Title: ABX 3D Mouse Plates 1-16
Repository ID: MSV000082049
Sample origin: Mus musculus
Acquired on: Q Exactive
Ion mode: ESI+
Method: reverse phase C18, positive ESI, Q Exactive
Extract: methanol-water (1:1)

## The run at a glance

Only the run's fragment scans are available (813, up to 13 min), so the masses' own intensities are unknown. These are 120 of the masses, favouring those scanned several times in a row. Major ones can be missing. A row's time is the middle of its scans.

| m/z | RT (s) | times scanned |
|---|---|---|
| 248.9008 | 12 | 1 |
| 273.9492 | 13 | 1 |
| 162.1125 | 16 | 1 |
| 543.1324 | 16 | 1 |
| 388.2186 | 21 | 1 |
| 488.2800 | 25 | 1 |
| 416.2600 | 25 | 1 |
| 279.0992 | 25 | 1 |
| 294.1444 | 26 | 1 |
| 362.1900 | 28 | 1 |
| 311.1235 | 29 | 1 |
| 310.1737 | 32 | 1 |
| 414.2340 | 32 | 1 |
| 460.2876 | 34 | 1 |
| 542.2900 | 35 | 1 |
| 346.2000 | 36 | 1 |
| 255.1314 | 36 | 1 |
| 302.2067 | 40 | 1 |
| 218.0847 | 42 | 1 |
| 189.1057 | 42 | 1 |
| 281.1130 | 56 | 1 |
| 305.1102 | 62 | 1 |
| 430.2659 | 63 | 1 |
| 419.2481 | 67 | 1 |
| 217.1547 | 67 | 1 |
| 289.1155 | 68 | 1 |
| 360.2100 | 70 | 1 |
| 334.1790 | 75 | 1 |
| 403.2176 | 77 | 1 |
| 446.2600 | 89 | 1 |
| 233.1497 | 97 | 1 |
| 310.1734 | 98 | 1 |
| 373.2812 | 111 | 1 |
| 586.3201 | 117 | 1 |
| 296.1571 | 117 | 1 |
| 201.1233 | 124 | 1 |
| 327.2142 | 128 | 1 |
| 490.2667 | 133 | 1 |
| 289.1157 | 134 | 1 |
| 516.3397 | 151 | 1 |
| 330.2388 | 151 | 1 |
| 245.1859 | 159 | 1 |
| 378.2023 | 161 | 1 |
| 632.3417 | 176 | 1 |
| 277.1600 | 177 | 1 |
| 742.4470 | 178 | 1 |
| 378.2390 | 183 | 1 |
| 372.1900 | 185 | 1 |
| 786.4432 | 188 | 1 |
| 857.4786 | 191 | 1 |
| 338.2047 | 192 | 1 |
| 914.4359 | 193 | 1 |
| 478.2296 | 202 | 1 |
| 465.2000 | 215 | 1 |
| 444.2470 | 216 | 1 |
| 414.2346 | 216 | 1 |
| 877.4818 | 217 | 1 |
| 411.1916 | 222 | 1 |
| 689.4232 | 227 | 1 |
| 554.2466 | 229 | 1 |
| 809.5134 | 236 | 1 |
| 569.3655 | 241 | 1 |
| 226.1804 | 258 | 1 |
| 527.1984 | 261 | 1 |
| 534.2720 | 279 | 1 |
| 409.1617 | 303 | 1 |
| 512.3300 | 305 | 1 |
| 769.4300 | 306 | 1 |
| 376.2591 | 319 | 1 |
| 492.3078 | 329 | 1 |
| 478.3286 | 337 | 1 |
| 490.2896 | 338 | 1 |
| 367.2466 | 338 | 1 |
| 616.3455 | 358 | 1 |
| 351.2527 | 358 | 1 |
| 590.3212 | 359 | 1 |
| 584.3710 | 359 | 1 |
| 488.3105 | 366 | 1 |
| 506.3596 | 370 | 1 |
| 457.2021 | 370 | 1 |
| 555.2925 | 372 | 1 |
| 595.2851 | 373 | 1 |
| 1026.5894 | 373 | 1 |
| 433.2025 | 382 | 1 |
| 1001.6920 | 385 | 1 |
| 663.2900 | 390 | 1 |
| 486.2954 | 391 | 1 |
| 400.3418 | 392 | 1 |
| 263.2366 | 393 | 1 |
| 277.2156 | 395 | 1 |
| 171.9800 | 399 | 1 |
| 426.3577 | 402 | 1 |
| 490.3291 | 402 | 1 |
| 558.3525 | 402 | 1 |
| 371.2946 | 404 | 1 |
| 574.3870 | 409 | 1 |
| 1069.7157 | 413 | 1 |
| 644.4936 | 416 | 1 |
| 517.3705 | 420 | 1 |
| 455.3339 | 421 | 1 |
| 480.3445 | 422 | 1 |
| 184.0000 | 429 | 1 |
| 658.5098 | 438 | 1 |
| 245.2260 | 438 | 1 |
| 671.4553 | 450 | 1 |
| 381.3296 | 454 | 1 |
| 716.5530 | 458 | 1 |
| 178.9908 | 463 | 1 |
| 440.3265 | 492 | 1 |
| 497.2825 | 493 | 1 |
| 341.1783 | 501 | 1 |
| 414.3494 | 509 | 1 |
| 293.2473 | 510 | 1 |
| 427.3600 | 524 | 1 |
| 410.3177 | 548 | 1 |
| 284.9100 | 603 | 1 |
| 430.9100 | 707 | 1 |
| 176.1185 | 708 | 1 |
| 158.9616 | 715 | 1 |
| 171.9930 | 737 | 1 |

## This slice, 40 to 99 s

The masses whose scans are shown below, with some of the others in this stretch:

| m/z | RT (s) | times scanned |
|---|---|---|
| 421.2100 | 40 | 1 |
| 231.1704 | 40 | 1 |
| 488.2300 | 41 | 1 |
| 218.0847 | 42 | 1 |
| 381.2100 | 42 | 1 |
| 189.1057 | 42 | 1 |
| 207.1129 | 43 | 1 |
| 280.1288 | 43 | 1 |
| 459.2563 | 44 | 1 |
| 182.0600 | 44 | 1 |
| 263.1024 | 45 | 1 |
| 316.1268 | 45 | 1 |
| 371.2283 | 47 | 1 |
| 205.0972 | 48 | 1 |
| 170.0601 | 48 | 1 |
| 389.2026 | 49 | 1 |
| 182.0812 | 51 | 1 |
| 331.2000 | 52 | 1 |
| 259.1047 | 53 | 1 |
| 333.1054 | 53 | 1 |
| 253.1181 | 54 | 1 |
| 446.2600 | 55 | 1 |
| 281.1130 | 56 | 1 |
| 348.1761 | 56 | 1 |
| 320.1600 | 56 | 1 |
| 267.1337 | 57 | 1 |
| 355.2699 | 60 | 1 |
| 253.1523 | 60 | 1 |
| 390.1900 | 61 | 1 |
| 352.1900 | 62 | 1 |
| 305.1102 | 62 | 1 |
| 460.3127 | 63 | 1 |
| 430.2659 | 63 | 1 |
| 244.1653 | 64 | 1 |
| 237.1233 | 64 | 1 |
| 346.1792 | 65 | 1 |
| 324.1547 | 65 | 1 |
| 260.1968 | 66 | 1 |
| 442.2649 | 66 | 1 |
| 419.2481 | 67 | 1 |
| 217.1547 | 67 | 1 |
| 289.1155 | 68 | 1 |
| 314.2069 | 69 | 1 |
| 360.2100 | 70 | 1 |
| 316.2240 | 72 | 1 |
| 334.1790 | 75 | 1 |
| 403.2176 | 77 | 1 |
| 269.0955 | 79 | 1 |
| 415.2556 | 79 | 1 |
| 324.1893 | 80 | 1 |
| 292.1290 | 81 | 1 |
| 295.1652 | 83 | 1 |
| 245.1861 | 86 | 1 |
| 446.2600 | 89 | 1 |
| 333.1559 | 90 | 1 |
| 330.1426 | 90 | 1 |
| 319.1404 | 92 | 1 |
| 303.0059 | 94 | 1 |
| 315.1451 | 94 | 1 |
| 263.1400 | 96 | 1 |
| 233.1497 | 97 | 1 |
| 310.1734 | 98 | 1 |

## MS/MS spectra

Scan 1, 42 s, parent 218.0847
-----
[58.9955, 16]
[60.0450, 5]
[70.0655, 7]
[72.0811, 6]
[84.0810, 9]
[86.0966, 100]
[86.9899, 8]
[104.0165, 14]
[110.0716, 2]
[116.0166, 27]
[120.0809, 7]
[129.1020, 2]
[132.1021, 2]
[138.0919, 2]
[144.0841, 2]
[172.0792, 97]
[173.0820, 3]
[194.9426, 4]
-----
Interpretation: Best ion formula, uncertain: C9H16NO3S+.
Annotated peaks: 58.9955 C2H3S+ loss of C7H13NO3; 60.0450 C2H6NO+ loss of C7H10O2S; 70.0655 C4H8N+ loss of C5H8O3S; 72.0811 C4H10N+ loss of C5H6O3S; 84.0810 C5H10N+ loss of C4H6O3S; 86.0966 C5H12N+ loss of C4H4O3S; 86.9899 C3H3OS+ loss of C6H13NO2; 104.0165 C3H6NOS+ loss of C6H10O2; 116.0166 C4H6NOS+ loss of C5H10O2; 120.0809 C8H10N+; 172.0792 C8H14NOS+ loss of CH2O2

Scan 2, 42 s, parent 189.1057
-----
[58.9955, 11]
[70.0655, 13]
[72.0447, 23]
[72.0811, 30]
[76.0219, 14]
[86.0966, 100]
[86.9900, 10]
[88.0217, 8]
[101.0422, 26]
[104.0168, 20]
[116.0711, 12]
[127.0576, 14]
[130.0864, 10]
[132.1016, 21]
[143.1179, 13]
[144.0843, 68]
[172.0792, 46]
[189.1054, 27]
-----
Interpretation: C8H17N2OS+; most likely C8H16N2OS as [M+H]+. No structure assigned.
Ranked candidates for C8H16N2OS [M+H]+: CC(C)CC1NC(C(N)=O)CS1 (in silico) 0.17; not listed 0.83
Annotated peaks: 58.9955 C2H3S+ loss of C6H14N2O; 70.0655 C4H8N+ loss of C4H9NOS; 72.0447 C3H6NO+ loss of C5H11NS; 72.0811 C4H10N+ loss of C4H7NOS; 76.0219 C2H6NS+ loss of C6H11NO; 86.0966 C5H12N+ loss of C3H5NOS; 86.9900 C3H3OS+ loss of C5H14N2; 88.0217 C3H6NS+ loss of C5H11NO; 101.0422 C5H9S+ loss of C3H8N2O; 104.0168 C3H6NOS+ loss of C5H11N; 127.0576 C7H11S+ loss of CH6N2O; 143.1179 C7H15N2O+ loss of CH2S; 144.0843 C7H14NS+ loss of CH3NO; 172.0792 C8H14NOS+ loss of NH3; 189.1054 C8H17N2OS+ (precursor)

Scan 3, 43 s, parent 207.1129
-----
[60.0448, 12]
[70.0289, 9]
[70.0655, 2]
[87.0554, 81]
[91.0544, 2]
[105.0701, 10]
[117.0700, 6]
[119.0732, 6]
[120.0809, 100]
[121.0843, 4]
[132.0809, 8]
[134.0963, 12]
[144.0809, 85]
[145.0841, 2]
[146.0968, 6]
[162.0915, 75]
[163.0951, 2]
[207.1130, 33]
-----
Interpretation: Composition C11H15N2O2+; not identified further.
Annotated peaks: 60.0448 C2H6NO+ loss of C9H9NO; 70.0289 C3H4NO+ loss of C8H11NO; 87.0554 C3H7N2O+ loss of C8H8O; 105.0701 C8H9+ loss of C3H6N2O2; 117.0700 C9H9+ loss of C2H6N2O2; 120.0809 C8H10N+ loss of C3H5NO2; 132.0809 C9H10N+ loss of C2H5NO2; 134.0963 C9H12N+ loss of C2H3NO2; 144.0809 C10H10N+ loss of CH5NO2; 146.0968 C10H12N+ loss of CH3NO2; 162.0915 C10H12NO+ loss of CH3NO; 207.1130 C11H15N2O2+ (precursor)

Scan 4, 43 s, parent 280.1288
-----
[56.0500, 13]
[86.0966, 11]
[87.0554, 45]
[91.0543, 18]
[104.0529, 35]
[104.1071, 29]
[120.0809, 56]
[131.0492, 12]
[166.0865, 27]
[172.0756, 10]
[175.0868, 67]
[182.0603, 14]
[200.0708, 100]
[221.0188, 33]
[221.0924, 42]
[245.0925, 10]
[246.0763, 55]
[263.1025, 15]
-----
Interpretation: Putatively asparaginyl-phenylalanine (C13H17N3O4, [M+H]+): NC(=O)CC(N)C(=O)NC(Cc1ccccc1)C(=O)O.
Annotated peaks: 86.0966 C5H12N+ loss of C8H6N2O4; 87.0554 C3H7N2O+ loss of C10H11NO3; 91.0543 C7H7+ benzyl/tropylium; 120.0809 C8H10N+ phenylalanine immonium; 131.0492 C9H7O+ loss of C4H11N3O3; 166.0865 C9H12NO2+ loss of C4H6N2O2; 172.0756 C11H10NO+ loss of C2H8N2O3; 175.0868 C10H11N2O+ loss of C3H7NO3; 182.0603 C12H8NO+; 200.0708 C12H10NO2+; 221.0924 C11H13N2O3+ loss of C2H5NO; 245.0925 C13H13N2O3+ loss of H2O + NH3; 263.1025 C13H15N2O4+ loss of NH3

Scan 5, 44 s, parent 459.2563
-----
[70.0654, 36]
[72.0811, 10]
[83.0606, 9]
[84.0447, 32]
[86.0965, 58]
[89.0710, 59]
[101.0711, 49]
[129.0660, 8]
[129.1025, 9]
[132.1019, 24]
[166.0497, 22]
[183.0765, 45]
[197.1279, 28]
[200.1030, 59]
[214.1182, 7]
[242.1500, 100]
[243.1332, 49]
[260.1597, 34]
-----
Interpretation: C19H35N6O7+; most likely C19H34N6O7 as [M+H]+. No structure assigned.
Ranked candidates for C19H34N6O7 [M+H]+: CC(C)CC(NC(=O)C(CCC(N)=O)NC(=O)C(CCC(N)=O)NC(=O)C(C)N)C(=O)O (in silico) 0.15; CCC(C)C(NC(=O)C(CCC(N)=O)NC(=O)C(CCC(N)=O)NC(=O)C(C)N)C(=O)O (in silico) 0.05; not listed 0.80
Annotated peaks: 70.0654 C4H8N+; 72.0811 C4H10N+; 83.0606 C4H7N2+; 84.0447 C4H6NO+; 86.0965 C5H12N+; 89.0710 C3H9N2O+; 101.0711 C4H9N2O+; 129.0660 C5H9N2O2+; 129.1025 C6H13N2O+; 132.1019 C6H14NO2+; 166.0497 C8H8NO3+; 183.0765 C8H11N2O3+; 197.1279 C10H17N2O2+; 200.1030 C8H14N3O3+; 214.1182 C9H16N3O3+; 242.1500 C11H20N3O3+

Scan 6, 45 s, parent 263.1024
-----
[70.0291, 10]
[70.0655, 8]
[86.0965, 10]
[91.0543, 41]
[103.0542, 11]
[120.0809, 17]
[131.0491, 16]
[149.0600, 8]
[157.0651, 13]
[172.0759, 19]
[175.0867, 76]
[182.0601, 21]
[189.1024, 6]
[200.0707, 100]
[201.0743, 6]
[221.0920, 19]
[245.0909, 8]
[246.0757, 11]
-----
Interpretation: Comes out with scan 4, and together they fit one molecule, C13H17N3O4, as [M+H]+ there and [M+H-NH3]+ here. The ion is then C13H15N2O4+.
Annotated peaks: 70.0291 C3H4NO+ loss of C10H11NO3; 70.0655 C4H8N+ loss of C9H7NO4; 91.0543 C7H7+ loss of C6H8N2O4; 103.0542 C8H7+ loss of C5H8N2O4; 120.0809 C8H10N+ loss of C5H5NO4; 131.0491 C9H7O+ loss of C4H8N2O3; 149.0600 C9H9O2+ loss of C4H6N2O2; 157.0651 C11H9O+ loss of C2H6N2O3; 172.0759 C11H10NO+ loss of C2H5NO3; 175.0867 C10H11N2O+ loss of C3H4O3; 182.0601 C12H8NO+; 189.1024 C11H13N2O+ loss of C2H2O3; 200.0707 C12H10NO2+ loss of CH5NO2; 221.0920 C11H13N2O3+ loss of C2H2O; 246.0757 C13H12NO4+ loss of NH3

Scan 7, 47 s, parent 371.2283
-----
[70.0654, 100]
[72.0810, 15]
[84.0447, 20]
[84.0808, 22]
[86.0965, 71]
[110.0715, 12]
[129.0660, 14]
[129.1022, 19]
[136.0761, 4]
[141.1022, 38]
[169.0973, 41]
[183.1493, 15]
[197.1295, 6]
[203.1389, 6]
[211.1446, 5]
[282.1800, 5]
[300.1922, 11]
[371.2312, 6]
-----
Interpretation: C17H31N4O5+; most likely C17H30N4O5 as [M+H]+. No structure assigned. Class: Polypeptides.
Ranked candidates for C17H30N4O5 [M+H]+: CCC(C)C(NC(=O)C1CCCN1C(=O)C(C)N)C(=O)NC(C)C(=O)O (in silico) 0.19; not listed 0.81
Annotated peaks: 70.0654 C4H8N+; 72.0810 C4H10N+; 84.0447 C4H6NO+; 84.0808 C5H10N+; 86.0965 C5H12N+; 110.0715 C5H8N3+; 129.0660 C5H9N2O2+; 129.1022 C6H13N2O+; 141.1022 C7H13N2O+; 169.0973 C8H13N2O2+; 183.1493 C10H19N2O+ loss of C7H12N2O4; 197.1295 C10H17N2O2+ loss of C7H14N2O3; 203.1389 C9H19N2O3+ loss of C8H12N2O2; 211.1446 C11H19N2O2+ loss of C6H12N2O3; 300.1922 C14H26N3O4+ loss of C3H5NO; 371.2312 C17H31N4O5+ (precursor)

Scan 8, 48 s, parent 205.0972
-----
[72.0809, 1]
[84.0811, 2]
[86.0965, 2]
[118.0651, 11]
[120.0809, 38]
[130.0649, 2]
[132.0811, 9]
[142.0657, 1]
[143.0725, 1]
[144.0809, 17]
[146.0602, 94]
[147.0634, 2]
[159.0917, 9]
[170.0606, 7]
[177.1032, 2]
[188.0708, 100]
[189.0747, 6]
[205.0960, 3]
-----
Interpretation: Tryptophan, C11H12N2O2, [M+H]+, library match (level 2). SMILES NC(Cc1c[nH]c2ccccc12)C(=O)O Ambiguous: O=C(O)CNCc1c[nH]c2ccccc12 fits too.
Annotated peaks: 118.0651 C8H8N+ loss of C3H5NO2; 130.0649 C9H8N+ loss of C2H5NO2; 132.0811 C9H10N+ loss of C2H3NO2; 142.0657 C10H8N+ loss of CH5NO2; 144.0809 C10H10N+ loss of CH3NO2; 146.0602 C9H8NO+ loss of C2H5NO; 159.0917 C10H11N2+ loss of CH2O2; 170.0606 C11H8NO+ loss of H2O + NH3; 188.0708 C11H10NO2+ loss of NH3; 205.0960 C11H13N2O2+ (precursor)

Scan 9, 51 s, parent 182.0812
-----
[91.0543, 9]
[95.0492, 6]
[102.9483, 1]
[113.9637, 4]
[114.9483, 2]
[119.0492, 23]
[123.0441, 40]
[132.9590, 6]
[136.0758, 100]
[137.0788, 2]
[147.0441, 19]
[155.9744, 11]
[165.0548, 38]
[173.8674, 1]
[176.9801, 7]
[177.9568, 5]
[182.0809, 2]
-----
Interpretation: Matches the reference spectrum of Tyrosine. Formula C9H11NO3, ion [M+H]+, structure NC(Cc1ccc(O)cc1)C(=O)O.
Annotated peaks: 91.0543 C7H7+ loss of C2H5NO3; 95.0492 C6H7O+ loss of C3H5NO2; 119.0492 C8H7O+ loss of CH5NO2; 123.0441 C7H7O2+ loss of C2H5NO; 136.0758 C8H10NO+ loss of CH2O2; 147.0441 C9H7O2+ loss of H2O + NH3; 165.0548 C9H9O3+ loss of NH3; 182.0809 C9H12NO3+ (precursor)

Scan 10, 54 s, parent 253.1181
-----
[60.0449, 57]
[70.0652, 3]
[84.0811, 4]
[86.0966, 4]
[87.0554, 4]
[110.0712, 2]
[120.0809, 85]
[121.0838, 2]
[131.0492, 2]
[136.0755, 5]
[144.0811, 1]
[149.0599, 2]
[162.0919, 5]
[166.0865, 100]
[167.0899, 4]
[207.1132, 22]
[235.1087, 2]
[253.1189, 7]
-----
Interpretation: C12H16N2O4, seen as [M+H]+. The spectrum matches Ser-phe, NC(CO)C(=O)NC(Cc1ccccc1)C(=O)O (MSI level 2).
Annotated peaks: 60.0449 C2H6NO+ loss of C10H11NO3; 70.0652 C4H8N+ loss of C8H9NO4; 84.0811 C5H10N+ loss of C7H7NO4; 86.0966 C5H12N+ loss of C7H5NO4; 87.0554 C3H7N2O+ loss of C9H10O3; 120.0809 C8H10N+ phenylalanine immonium; 131.0492 C9H7O+ loss of C3H10N2O3; 136.0755 C8H10NO+ loss of C4H7NO3; 144.0811 C10H10N+ loss of C2H7NO4; 149.0599 C9H9O2+ loss of C3H8N2O2; 162.0919 C10H12NO+ loss of C2H5NO3; 166.0865 C9H12NO2+ loss of C3H5NO2; 207.1132 C11H15N2O2+ loss of CH2O2; 235.1087 C12H15N2O3+ loss of H2O; 253.1189 C12H17N2O4+ (precursor)

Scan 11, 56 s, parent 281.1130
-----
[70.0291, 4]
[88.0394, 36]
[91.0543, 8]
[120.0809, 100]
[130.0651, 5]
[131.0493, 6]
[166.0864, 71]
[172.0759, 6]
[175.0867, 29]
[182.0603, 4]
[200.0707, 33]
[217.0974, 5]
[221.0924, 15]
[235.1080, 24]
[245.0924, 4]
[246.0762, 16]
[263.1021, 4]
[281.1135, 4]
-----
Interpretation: Asp-Phe, C13H16N2O5, [M+H]+, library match (level 2). SMILES NC(CC(=O)O)C(=O)NC(Cc1ccccc1)C(=O)O.
Annotated peaks: 70.0291 C3H4NO+; 88.0394 C3H6NO2+ loss of C10H11NO3; 91.0543 C7H7+ benzyl/tropylium; 120.0809 C8H10N+ phenylalanine immonium; 130.0651 C9H8N+ loss of C4H9NO5; 131.0493 C9H7O+ loss of C4H10N2O4; 166.0864 C9H12NO2+ loss of C4H5NO3; 172.0759 C11H10NO+ loss of C2H7NO4; 175.0867 C10H11N2O+ loss of C3H6O4; 182.0603 C12H8NO+; 200.0707 C12H10NO2+; 217.0974 C12H13N2O2+ loss of CH2O2 + H2O; 221.0924 C11H13N2O3+ loss of C2H4O2; 235.1080 C12H15N2O3+ loss of CH2O2; 245.0924 C13H13N2O3+ loss of 2 H2O; 246.0762 C13H12NO4+ loss of H2O + NH3; 263.1021 C13H15N2O4+ loss of H2O; 281.1135 C13H17N2O5+ (precursor)

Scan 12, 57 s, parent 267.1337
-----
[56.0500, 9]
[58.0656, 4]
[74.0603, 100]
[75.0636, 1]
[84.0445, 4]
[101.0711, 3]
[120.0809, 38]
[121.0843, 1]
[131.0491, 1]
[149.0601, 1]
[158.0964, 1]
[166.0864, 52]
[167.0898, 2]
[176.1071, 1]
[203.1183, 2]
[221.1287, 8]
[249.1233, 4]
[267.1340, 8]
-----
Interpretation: [M+H]+ of H-Thr-Phe-OH (C13H18N2O4); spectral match. c1cccc(CC(NC(=O)C(N)C(C)O)C(=O)O)c1.
Annotated peaks: 56.0500 C3H6N+; 58.0656 C3H8N+; 74.0603 C3H8NO+ loss of C10H11NO3; 84.0445 C4H6NO+ loss of C9H13NO3; 101.0711 C4H9N2O+ loss of C9H10O3; 120.0809 C8H10N+ phenylalanine immonium; 131.0491 C9H7O+ loss of C4H12N2O3; 149.0601 C9H9O2+ loss of C4H10N2O2; 158.0964 C11H12N+ loss of C2H7NO4; 166.0864 C9H12NO2+ loss of C4H7NO2; 176.1071 C11H14NO+ loss of C2H5NO3; 203.1183 C12H15N2O+ loss of CH2O2 + H2O; 221.1287 C12H17N2O2+ loss of CH2O2; 249.1233 C13H17N2O3+ loss of H2O; 267.1340 C13H19N2O4+ (precursor)

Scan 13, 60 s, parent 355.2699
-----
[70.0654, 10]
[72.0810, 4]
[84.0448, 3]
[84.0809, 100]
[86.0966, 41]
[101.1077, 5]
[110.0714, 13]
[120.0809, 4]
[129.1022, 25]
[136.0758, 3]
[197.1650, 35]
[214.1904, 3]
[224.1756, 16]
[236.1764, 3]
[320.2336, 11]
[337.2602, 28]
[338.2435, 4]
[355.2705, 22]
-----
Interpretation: C18H35N4O3+; most likely C18H34N4O3 as [M+H]+. No structure assigned.
Annotated peaks: 70.0654 C4H8N+; 72.0810 C4H10N+; 84.0809 C5H10N+; 86.0966 C5H12N+; 101.1077 C5H13N2+; 110.0714 C5H8N3+; 129.1022 C6H13N2O+; 197.1650 C11H21N2O+ loss of C7H14N2O2; 224.1756 C12H22N3O+ loss of C6H13NO2; 320.2336 C18H30N3O2+ loss of H2O + NH3; 337.2602 C18H33N4O2+ loss of H2O; 338.2435 C18H32N3O3+ loss of NH3; 355.2705 C18H35N4O3+ (precursor)

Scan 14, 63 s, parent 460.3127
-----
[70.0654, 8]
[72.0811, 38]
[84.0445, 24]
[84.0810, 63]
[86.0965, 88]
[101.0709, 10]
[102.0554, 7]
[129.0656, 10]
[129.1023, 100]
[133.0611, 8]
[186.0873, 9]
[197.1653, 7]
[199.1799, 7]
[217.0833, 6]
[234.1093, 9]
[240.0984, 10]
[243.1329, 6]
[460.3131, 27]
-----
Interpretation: C21H42N5O6+; most likely C21H41N5O6 as [M+H]+. No structure assigned.
Annotated peaks: 70.0654 C4H8N+; 72.0811 C4H10N+; 84.0445 C4H6NO+; 84.0810 C5H10N+; 86.0965 C5H12N+; 101.0709 C4H9N2O+; 102.0554 C4H8NO2+; 129.0656 C5H9N2O2+; 129.1023 C6H13N2O+; 133.0611 C4H9N2O3+; 186.0873 C7H12N3O3+; 197.1653 C11H21N2O+; 199.1799 C11H23N2O+; 234.1093 C8H16N3O5+; 240.0984 C10H14N3O4+; 460.3131 C21H42N5O6+ (precursor)

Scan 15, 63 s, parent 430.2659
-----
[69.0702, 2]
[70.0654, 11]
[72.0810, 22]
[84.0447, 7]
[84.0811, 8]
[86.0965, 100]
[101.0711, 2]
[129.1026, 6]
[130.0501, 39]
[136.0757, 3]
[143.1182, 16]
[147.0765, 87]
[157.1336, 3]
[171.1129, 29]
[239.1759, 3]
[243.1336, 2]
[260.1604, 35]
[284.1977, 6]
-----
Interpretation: C19H36N5O6+; most likely C19H35N5O6 as [M+H]+. No structure assigned.
Annotated peaks: 70.0654 C4H8N+; 72.0810 C4H10N+; 84.0447 C4H6NO+; 84.0811 C5H10N+; 86.0965 C5H12N+; 129.1026 C6H13N2O+; 130.0501 C5H8NO3+; 143.1182 C7H15N2O+; 147.0765 C5H11N2O3+; 171.1129 C8H15N2O2+; 260.1604 C11H22N3O4+ loss of C8H14N2O2; 284.1977 C14H26N3O3+ loss of C5H10N2O3

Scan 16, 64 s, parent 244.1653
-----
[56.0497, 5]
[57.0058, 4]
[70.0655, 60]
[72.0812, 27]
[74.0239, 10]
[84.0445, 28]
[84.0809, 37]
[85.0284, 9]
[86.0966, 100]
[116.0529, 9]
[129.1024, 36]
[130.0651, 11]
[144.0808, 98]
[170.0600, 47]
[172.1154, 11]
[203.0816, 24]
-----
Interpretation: C11H22N3O3+; most likely C11H21N3O3 as [M+H]+. No structure assigned.
Ranked candidates for C11H21N3O3 [M+H]+: prolyllysine, NCCCCC(NC(=O)C1CCCN1)C(=O)O 0.39; not listed 0.61
Annotated peaks: 56.0497 C3H6N+ loss of C8H16N2O3; 70.0655 C4H8N+ loss of C7H14N2O3; 72.0812 C4H10N+ loss of C7H12N2O3; 74.0239 C2H4NO2+ loss of C9H18N2O; 84.0445 C4H6NO+ loss of C7H16N2O2; 84.0809 C5H10N+ loss of C6H12N2O3; 85.0284 C4H5O2+ loss of C7H17N3O; 86.0966 C5H12N+ loss of C6H10N2O3; 129.1024 C6H13N2O+ loss of C5H9NO2; 130.0651 C9H8N+; 144.0808 C10H10N+

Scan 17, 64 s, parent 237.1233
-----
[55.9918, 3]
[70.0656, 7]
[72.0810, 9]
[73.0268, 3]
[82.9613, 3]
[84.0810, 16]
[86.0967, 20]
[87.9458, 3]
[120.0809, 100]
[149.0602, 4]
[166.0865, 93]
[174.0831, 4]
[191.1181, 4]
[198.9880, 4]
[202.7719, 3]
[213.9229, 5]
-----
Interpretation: C12H17N2O3+; most likely C12H16N2O3 as [M+H]+. No structure assigned.
Ranked candidates for C12H16N2O3 [M+H]+: Ala-phe, CC(N)C(=O)NC(Cc1ccccc1)C(=O)O 0.30; not listed 0.70
Annotated peaks: 70.0656 C4H8N+ loss of C8H9NO3; 72.0810 C4H10N+ loss of C8H7NO3; 84.0810 C5H10N+ loss of C7H7NO3; 86.0967 C5H12N+ loss of C7H5NO3; 120.0809 C8H10N+ loss of C4H7NO3; 149.0602 C9H9O2+ loss of C3H8N2O; 166.0865 C9H12NO2+ loss of C3H5NO; 191.1181 C11H15N2O+ loss of CH2O2

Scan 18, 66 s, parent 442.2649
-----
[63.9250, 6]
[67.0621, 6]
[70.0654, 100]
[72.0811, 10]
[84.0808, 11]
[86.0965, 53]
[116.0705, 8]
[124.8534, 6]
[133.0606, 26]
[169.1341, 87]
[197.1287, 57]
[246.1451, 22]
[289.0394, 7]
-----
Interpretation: C20H36N5O6+; most likely C20H35N5O6 as [M+H]+. No structure assigned.
Ranked candidates for C20H35N5O6 [M+H]+: CC(C)CC(NC(=O)C(NC(=O)C1CCCN1)C(C)C)C(=O)NC(CC(N)=O)C(=O)O (in silico) 0.10; CCC(C)C(NC(=O)C(NC(=O)C1CCCN1)C(C)C)C(=O)NC(CC(N)=O)C(=O)O (in silico) 0.05; not listed 0.85
Annotated peaks: 70.0654 C4H8N+; 72.0811 C4H10N+; 84.0808 C5H10N+; 86.0965 C5H12N+; 116.0705 C5H10NO2+; 133.0606 C4H9N2O3+; 169.1341 C9H17N2O+; 197.1287 C10H17N2O2+; 246.1451 C10H20N3O4+ loss of C10H16N2O2

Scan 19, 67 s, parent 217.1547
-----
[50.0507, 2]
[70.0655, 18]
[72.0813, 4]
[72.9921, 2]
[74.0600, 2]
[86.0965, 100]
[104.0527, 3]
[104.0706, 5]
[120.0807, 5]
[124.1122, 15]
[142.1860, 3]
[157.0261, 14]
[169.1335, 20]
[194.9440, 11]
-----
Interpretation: C10H21N2O3+; most likely C10H20N2O3 as [M+H]+. No structure assigned. Class: Carboxylic acids and derivatives.
Annotated peaks: 70.0655 C4H8N+ loss of C6H13NO3; 86.0965 C5H12N+ loss of C5H9NO3; 104.0706 C4H10NO2+ loss of C6H11NO; 120.0807 C8H10N+; 124.1122 C8H14N+ loss of C2H7NO3; 169.1335 C9H17N2O+ loss of CH4O2

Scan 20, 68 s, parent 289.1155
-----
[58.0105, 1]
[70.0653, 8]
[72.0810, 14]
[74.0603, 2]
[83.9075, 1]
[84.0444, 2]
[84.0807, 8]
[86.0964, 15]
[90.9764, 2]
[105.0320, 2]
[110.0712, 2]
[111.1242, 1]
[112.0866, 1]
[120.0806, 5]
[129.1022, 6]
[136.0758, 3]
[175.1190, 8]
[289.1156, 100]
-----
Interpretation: C13H18N2NaO4+; most likely C13H18N2O4 as [M+Na]+. No structure assigned. Class: Carboxylic acids and derivatives.
Ranked candidates for C13H18N2O4 [M+Na]+: COC(=O)C(Cc1ccccc1)NC(=O)C(N)CO (in silico) 0.14; not listed 0.86
Annotated peaks: 70.0653 C4H8N+; 72.0810 C4H10N+; 74.0603 C3H8NO+; 84.0444 C4H6NO+; 84.0807 C5H10N+; 86.0964 C5H12N+; 105.0320 C5H6NaO+ loss of C8H12N2O3; 120.0806 C8H10N+ loss of C5H8NNaO4; 129.1022 C6H13N2O+ loss of C7H5NaO3; 136.0758 C8H10NO+ loss of C5H8NNaO3; 289.1156 C13H18N2NaO4+ (precursor)

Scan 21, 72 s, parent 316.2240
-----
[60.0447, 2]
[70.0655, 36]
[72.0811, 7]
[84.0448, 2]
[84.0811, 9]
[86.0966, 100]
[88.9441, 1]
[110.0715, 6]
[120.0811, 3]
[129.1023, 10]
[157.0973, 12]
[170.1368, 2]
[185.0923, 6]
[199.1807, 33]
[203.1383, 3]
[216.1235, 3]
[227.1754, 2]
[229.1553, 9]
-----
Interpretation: C15H30N3O4+; most likely C15H29N3O4 as [M+H]+. No structure assigned.
Annotated peaks: 70.0655 C4H8N+; 72.0811 C4H10N+; 84.0811 C5H10N+; 86.0966 C5H12N+; 110.0715 C5H8N3+; 129.1023 C6H13N2O+ loss of C9H17NO3; 157.0973 C7H13N2O2+ loss of C8H17NO2; 185.0923 C8H13N2O3+ loss of C7H17NO; 199.1807 C11H23N2O+ loss of C4H7NO3; 229.1553 C11H21N2O3+ loss of C4H9NO

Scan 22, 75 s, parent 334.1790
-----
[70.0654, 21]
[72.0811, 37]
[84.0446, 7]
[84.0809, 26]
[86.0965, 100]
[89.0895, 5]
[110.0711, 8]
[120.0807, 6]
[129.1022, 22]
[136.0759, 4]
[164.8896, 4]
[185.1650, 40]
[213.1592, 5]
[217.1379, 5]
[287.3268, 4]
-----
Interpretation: C14H28N3O4S+; most likely C14H27N3O4S as [M+H]+. No structure assigned.
Annotated peaks: 70.0654 C4H8N+; 72.0811 C4H10N+; 84.0446 C4H6NO+; 84.0809 C5H10N+; 86.0965 C5H12N+; 110.0711 C5H8N3+; 120.0807 C8H10N+; 129.1022 C6H13N2O+; 136.0759 C8H10NO+; 185.1650 C10H21N2O+ loss of C4H7NO3S; 213.1592 C11H21N2O2+ loss of C3H7NO2S; 217.1379 C10H21N2OS+ loss of C4H7NO3

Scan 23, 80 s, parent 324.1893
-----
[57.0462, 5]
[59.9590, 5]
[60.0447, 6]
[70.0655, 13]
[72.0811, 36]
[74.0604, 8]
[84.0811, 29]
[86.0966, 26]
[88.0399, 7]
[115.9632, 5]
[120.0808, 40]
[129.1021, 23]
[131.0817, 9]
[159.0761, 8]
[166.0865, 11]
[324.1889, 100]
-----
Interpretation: C14H27N3NaO4+; most likely C14H27N3O4 as [M+Na]+. No structure assigned. Another ion of the same compound would help confirm this.
Annotated peaks: 60.0447 C2H6NO+; 70.0655 C4H8N+; 72.0811 C4H10N+; 74.0604 C3H8NO+; 84.0811 C5H10N+; 86.0966 C5H12N+; 88.0399 C3H6NO2+; 120.0808 C8H10N+; 129.1021 C6H13N2O+ loss of C8H14NNaO3; 131.0817 C5H11N2O2+ loss of C9H16NNaO2; 159.0761 C6H11N2O3+ loss of C8H16NNaO; 166.0865 C9H12NO2+; 324.1889 C14H27N3NaO4+ (precursor)

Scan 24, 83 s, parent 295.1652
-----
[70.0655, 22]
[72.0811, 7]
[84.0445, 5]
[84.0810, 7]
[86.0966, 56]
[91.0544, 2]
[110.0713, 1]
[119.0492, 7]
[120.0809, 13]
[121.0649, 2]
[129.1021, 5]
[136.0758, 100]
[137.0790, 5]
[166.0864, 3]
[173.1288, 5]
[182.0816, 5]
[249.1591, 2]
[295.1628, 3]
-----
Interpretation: C15H22N2O4, [M+H]+: H-Tyr-Leu-OH or an isomer (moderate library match). CC(C)CC(NC(=O)C(N)Cc1ccc(O)cc1)C(=O)O.
Annotated peaks: 70.0655 C4H8N+; 72.0811 C4H10N+; 84.0445 C4H6NO+; 84.0810 C5H10N+; 86.0966 C5H12N+; 91.0544 C7H7+; 119.0492 C8H7O+ loss of C7H16N2O3; 120.0809 C8H10N+ loss of C7H13NO4; 121.0649 C8H9O+ loss of C7H14N2O3; 129.1021 C6H13N2O+ loss of C9H10O3; 136.0758 C8H10NO+ loss of C7H13NO3; 166.0864 C9H12NO2+ loss of C6H11NO2; 249.1591 C14H21N2O2+ loss of CH2O2; 295.1628 C15H23N2O4+ (precursor)

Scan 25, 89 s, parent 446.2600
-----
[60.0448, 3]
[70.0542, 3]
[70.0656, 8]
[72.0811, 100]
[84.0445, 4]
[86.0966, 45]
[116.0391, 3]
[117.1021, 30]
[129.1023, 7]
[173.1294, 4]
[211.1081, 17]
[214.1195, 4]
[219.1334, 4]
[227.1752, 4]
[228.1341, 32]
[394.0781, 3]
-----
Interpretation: C19H36N5O7+; most likely C19H35N5O7 as [M+H]+. No structure assigned.
Ranked candidates for C19H35N5O7 [M+H]+: CC(C)CC(NC(=O)C(CO)NC(=O)C(CCC(N)=O)NC(=O)C(N)C(C)C)C(=O)O (in silico) 0.10; CCC(C)C(NC(=O)C(CO)NC(=O)C(CCC(N)=O)NC(=O)C(N)C(C)C)C(=O)O (in silico) 0.05; not listed 0.85
Annotated peaks: 70.0656 C4H8N+; 72.0811 C4H10N+; 86.0966 C5H12N+; 117.1021 C5H13N2O+; 129.1023 C6H13N2O+; 173.1294 C8H17N2O2+; 211.1081 C10H15N2O3+; 219.1334 C9H19N2O4+; 227.1752 C12H23N2O2+; 228.1341 C10H18N3O3+

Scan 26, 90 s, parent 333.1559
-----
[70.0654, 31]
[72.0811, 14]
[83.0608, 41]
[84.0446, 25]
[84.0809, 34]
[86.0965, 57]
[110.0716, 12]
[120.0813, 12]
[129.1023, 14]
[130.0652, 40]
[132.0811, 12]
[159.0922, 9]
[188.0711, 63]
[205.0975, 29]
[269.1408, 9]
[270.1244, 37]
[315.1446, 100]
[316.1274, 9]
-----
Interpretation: Tentatively Glutaminyl-tryptophan, NC(=O)CCC(N)C(=O)NC(Cc1c[nH]c2ccccc12)C(=O)O or a related isomer (C16H20N4O4, [M+H]+).
Annotated peaks: 70.0654 C4H8N+; 72.0811 C4H10N+; 83.0608 C4H7N2+; 84.0446 C4H6NO+; 84.0809 C5H10N+; 86.0965 C5H12N+; 110.0716 C5H8N3+; 120.0813 C8H10N+; 129.1023 C6H13N2O+; 130.0652 C9H8N+; 132.0811 C9H10N+; 159.0922 C10H11N2+ loss of C6H10N2O4; 188.0711 C11H10NO2+ loss of C5H11N3O2; 205.0975 C11H13N2O2+ loss of C5H8N2O2; 269.1408 C15H17N4O+ loss of CH2O2 + H2O; 270.1244 C15H16N3O2+ loss of CH5NO2; 315.1446 C16H19N4O3+ loss of H2O

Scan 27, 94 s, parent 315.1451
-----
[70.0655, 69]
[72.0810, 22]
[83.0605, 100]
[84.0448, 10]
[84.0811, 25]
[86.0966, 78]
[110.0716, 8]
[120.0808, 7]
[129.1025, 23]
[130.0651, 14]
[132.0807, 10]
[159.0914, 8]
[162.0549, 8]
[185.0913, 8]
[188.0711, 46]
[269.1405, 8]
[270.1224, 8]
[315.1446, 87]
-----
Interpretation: Appears at about the same time as scan 26, and the two masses fit one molecule, C16H20N4O4, as [M+H]+ there and [M+H-H2O]+ here. So this ion is probably C16H19N4O3+.
Ranked candidates: Glutaminyl-tryptophan, NC(=O)CCC(N)C(=O)NC(Cc1c[nH]c2ccccc12)C(=O)O as [M+H-H2O]+ 0.15; NC1=NC(C(=O)NC(Cc2c[nH]c3ccccc23)C(=O)O)CC1 as [M+H]+ (in silico) 0.11; not listed 0.74
Annotated peaks: 70.0655 C4H8N+; 72.0810 C4H10N+; 83.0605 C4H7N2+; 84.0448 C4H6NO+; 84.0811 C5H10N+; 86.0966 C5H12N+; 110.0716 C5H8N3+; 120.0808 C8H10N+ loss of C8H9N3O3; 129.1025 C6H13N2O+ loss of C10H6N2O2; 130.0651 C9H8N+ loss of C7H11N3O3; 132.0807 C9H10N+ loss of C7H9N3O3; 159.0914 C10H11N2+ loss of C6H8N2O3; 162.0549 C9H8NO2+ loss of C7H11N3O; 185.0913 C8H13N2O3+ loss of C8H6N2; 188.0711 C11H10NO2+ loss of C5H9N3O; 269.1405 C15H17N4O+ loss of CH2O2; 315.1446 C16H19N4O3+ (precursor)

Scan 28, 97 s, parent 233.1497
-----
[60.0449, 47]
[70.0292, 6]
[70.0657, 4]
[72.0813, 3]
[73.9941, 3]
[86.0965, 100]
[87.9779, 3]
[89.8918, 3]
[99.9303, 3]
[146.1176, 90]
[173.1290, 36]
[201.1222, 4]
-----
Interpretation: C10H21N2O4+; most likely C10H20N2O4 as [M+H]+. No structure assigned.
Ranked candidates for C10H20N2O4 [M+H]+: CCC(C)C(NC(=O)C(N)CO)C(=O)OC (in silico) 0.12; not listed 0.88
Annotated peaks: 60.0449 C2H6NO+ loss of C8H15NO3; 70.0292 C3H4NO+ loss of C7H17NO3; 86.0965 C5H12N+ loss of C5H9NO4; 146.1176 C7H16NO2+ loss of C3H5NO2; 173.1290 C8H17N2O2+ loss of C2H4O2

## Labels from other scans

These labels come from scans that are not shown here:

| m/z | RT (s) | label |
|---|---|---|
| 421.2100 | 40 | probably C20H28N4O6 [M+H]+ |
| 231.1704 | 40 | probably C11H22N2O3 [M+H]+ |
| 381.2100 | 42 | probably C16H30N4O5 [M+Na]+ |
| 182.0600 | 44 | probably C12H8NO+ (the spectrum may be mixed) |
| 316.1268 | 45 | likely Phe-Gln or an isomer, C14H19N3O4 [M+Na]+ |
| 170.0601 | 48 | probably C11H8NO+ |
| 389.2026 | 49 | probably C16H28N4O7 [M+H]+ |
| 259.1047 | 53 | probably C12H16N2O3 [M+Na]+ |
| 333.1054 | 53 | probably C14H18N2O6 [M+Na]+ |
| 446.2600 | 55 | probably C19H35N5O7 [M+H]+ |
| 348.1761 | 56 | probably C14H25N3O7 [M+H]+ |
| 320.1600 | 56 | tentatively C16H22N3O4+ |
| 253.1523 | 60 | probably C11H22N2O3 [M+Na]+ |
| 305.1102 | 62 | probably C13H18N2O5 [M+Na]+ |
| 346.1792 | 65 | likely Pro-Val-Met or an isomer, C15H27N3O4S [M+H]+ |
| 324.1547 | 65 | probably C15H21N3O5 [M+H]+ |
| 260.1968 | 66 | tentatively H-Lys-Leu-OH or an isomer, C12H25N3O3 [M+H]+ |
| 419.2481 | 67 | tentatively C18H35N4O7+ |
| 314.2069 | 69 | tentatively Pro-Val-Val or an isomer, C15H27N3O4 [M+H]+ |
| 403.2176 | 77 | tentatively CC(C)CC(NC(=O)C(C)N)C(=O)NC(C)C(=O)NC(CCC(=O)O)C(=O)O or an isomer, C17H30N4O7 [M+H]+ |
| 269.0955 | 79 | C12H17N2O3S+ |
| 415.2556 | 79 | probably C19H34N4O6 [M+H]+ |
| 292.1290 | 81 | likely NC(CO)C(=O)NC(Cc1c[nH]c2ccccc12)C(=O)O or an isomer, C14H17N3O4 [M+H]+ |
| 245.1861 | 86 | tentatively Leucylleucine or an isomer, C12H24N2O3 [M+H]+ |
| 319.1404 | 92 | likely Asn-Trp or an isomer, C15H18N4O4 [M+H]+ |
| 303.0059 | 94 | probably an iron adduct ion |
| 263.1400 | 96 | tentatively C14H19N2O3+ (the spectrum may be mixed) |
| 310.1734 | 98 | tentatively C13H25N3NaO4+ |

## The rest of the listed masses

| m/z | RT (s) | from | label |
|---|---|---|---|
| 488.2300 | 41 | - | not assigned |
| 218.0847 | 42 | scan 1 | tentatively C9H16NO3S+ |
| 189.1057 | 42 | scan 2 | probably C8H16N2OS [M+H]+ |
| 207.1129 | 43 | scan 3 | C11H15N2O2+ |
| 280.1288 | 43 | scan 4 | putatively asparaginyl-phenylalanine, C13H17N3O4 [M+H]+ |
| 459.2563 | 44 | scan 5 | probably C19H34N6O7 [M+H]+ |
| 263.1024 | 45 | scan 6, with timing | probably [M+H-NH3]+ of the molecule that gives 280.1288 (putatively asparaginyl-phenylalanine) |
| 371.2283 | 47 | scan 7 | probably C17H30N4O5 [M+H]+ |
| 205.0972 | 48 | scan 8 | putatively Tryptophan or an isomer, C11H12N2O2 [M+H]+ |
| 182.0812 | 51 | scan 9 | putatively Tyrosine, C9H11NO3 [M+H]+ |
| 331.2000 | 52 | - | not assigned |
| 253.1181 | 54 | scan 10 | putatively Ser-phe, C12H16N2O4 [M+H]+ |
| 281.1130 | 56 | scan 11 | putatively Asp-Phe, C13H16N2O5 [M+H]+ |
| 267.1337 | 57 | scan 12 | putatively H-Thr-Phe-OH, C13H18N2O4 [M+H]+ |
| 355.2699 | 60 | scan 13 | probably C18H34N4O3 [M+H]+ |
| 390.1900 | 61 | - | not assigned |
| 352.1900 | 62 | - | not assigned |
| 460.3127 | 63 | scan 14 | probably C21H41N5O6 [M+H]+ |
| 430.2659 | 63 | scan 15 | probably C19H35N5O6 [M+H]+ |
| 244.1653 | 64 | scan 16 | probably C11H21N3O3 [M+H]+ |
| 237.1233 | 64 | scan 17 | probably C12H16N2O3 [M+H]+ |
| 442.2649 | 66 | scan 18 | probably C20H35N5O6 [M+H]+ |
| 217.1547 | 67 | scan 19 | probably C10H20N2O3 [M+H]+ |
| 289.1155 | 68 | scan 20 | probably C13H18N2O4 [M+Na]+ |
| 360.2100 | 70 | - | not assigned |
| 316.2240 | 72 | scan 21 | probably C15H29N3O4 [M+H]+ |
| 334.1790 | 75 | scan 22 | probably C14H27N3O4S [M+H]+ |
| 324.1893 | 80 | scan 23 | probably C14H27N3O4 [M+Na]+ |
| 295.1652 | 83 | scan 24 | tentatively H-Tyr-Leu-OH or an isomer, C15H22N2O4 [M+H]+ |
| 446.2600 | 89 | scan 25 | probably C19H35N5O7 [M+H]+ |
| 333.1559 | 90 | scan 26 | tentatively Glutaminyl-tryptophan or an isomer, C16H20N4O4 [M+H]+ |
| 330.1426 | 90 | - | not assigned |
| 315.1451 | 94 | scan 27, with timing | probably [M+H-H2O]+ of the molecule that gives 333.1559 (tentatively Glutaminyl-tryptophan or an isomer) |
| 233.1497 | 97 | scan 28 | probably C10H20N2O4 [M+H]+ |

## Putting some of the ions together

- At 43 s, 2 masses probably come from one molecule, putatively asparaginyl-phenylalanine (C13H17N3O4): 280.1288 [M+H]+ and 263.1024 [M+H-NH3]+.
- At 90 s, 2 masses probably come from one molecule, tentatively Glutaminyl-tryptophan or an isomer (C16H20N4O4): 333.1559 [M+H]+ and 315.1451 [M+H-H2O]+.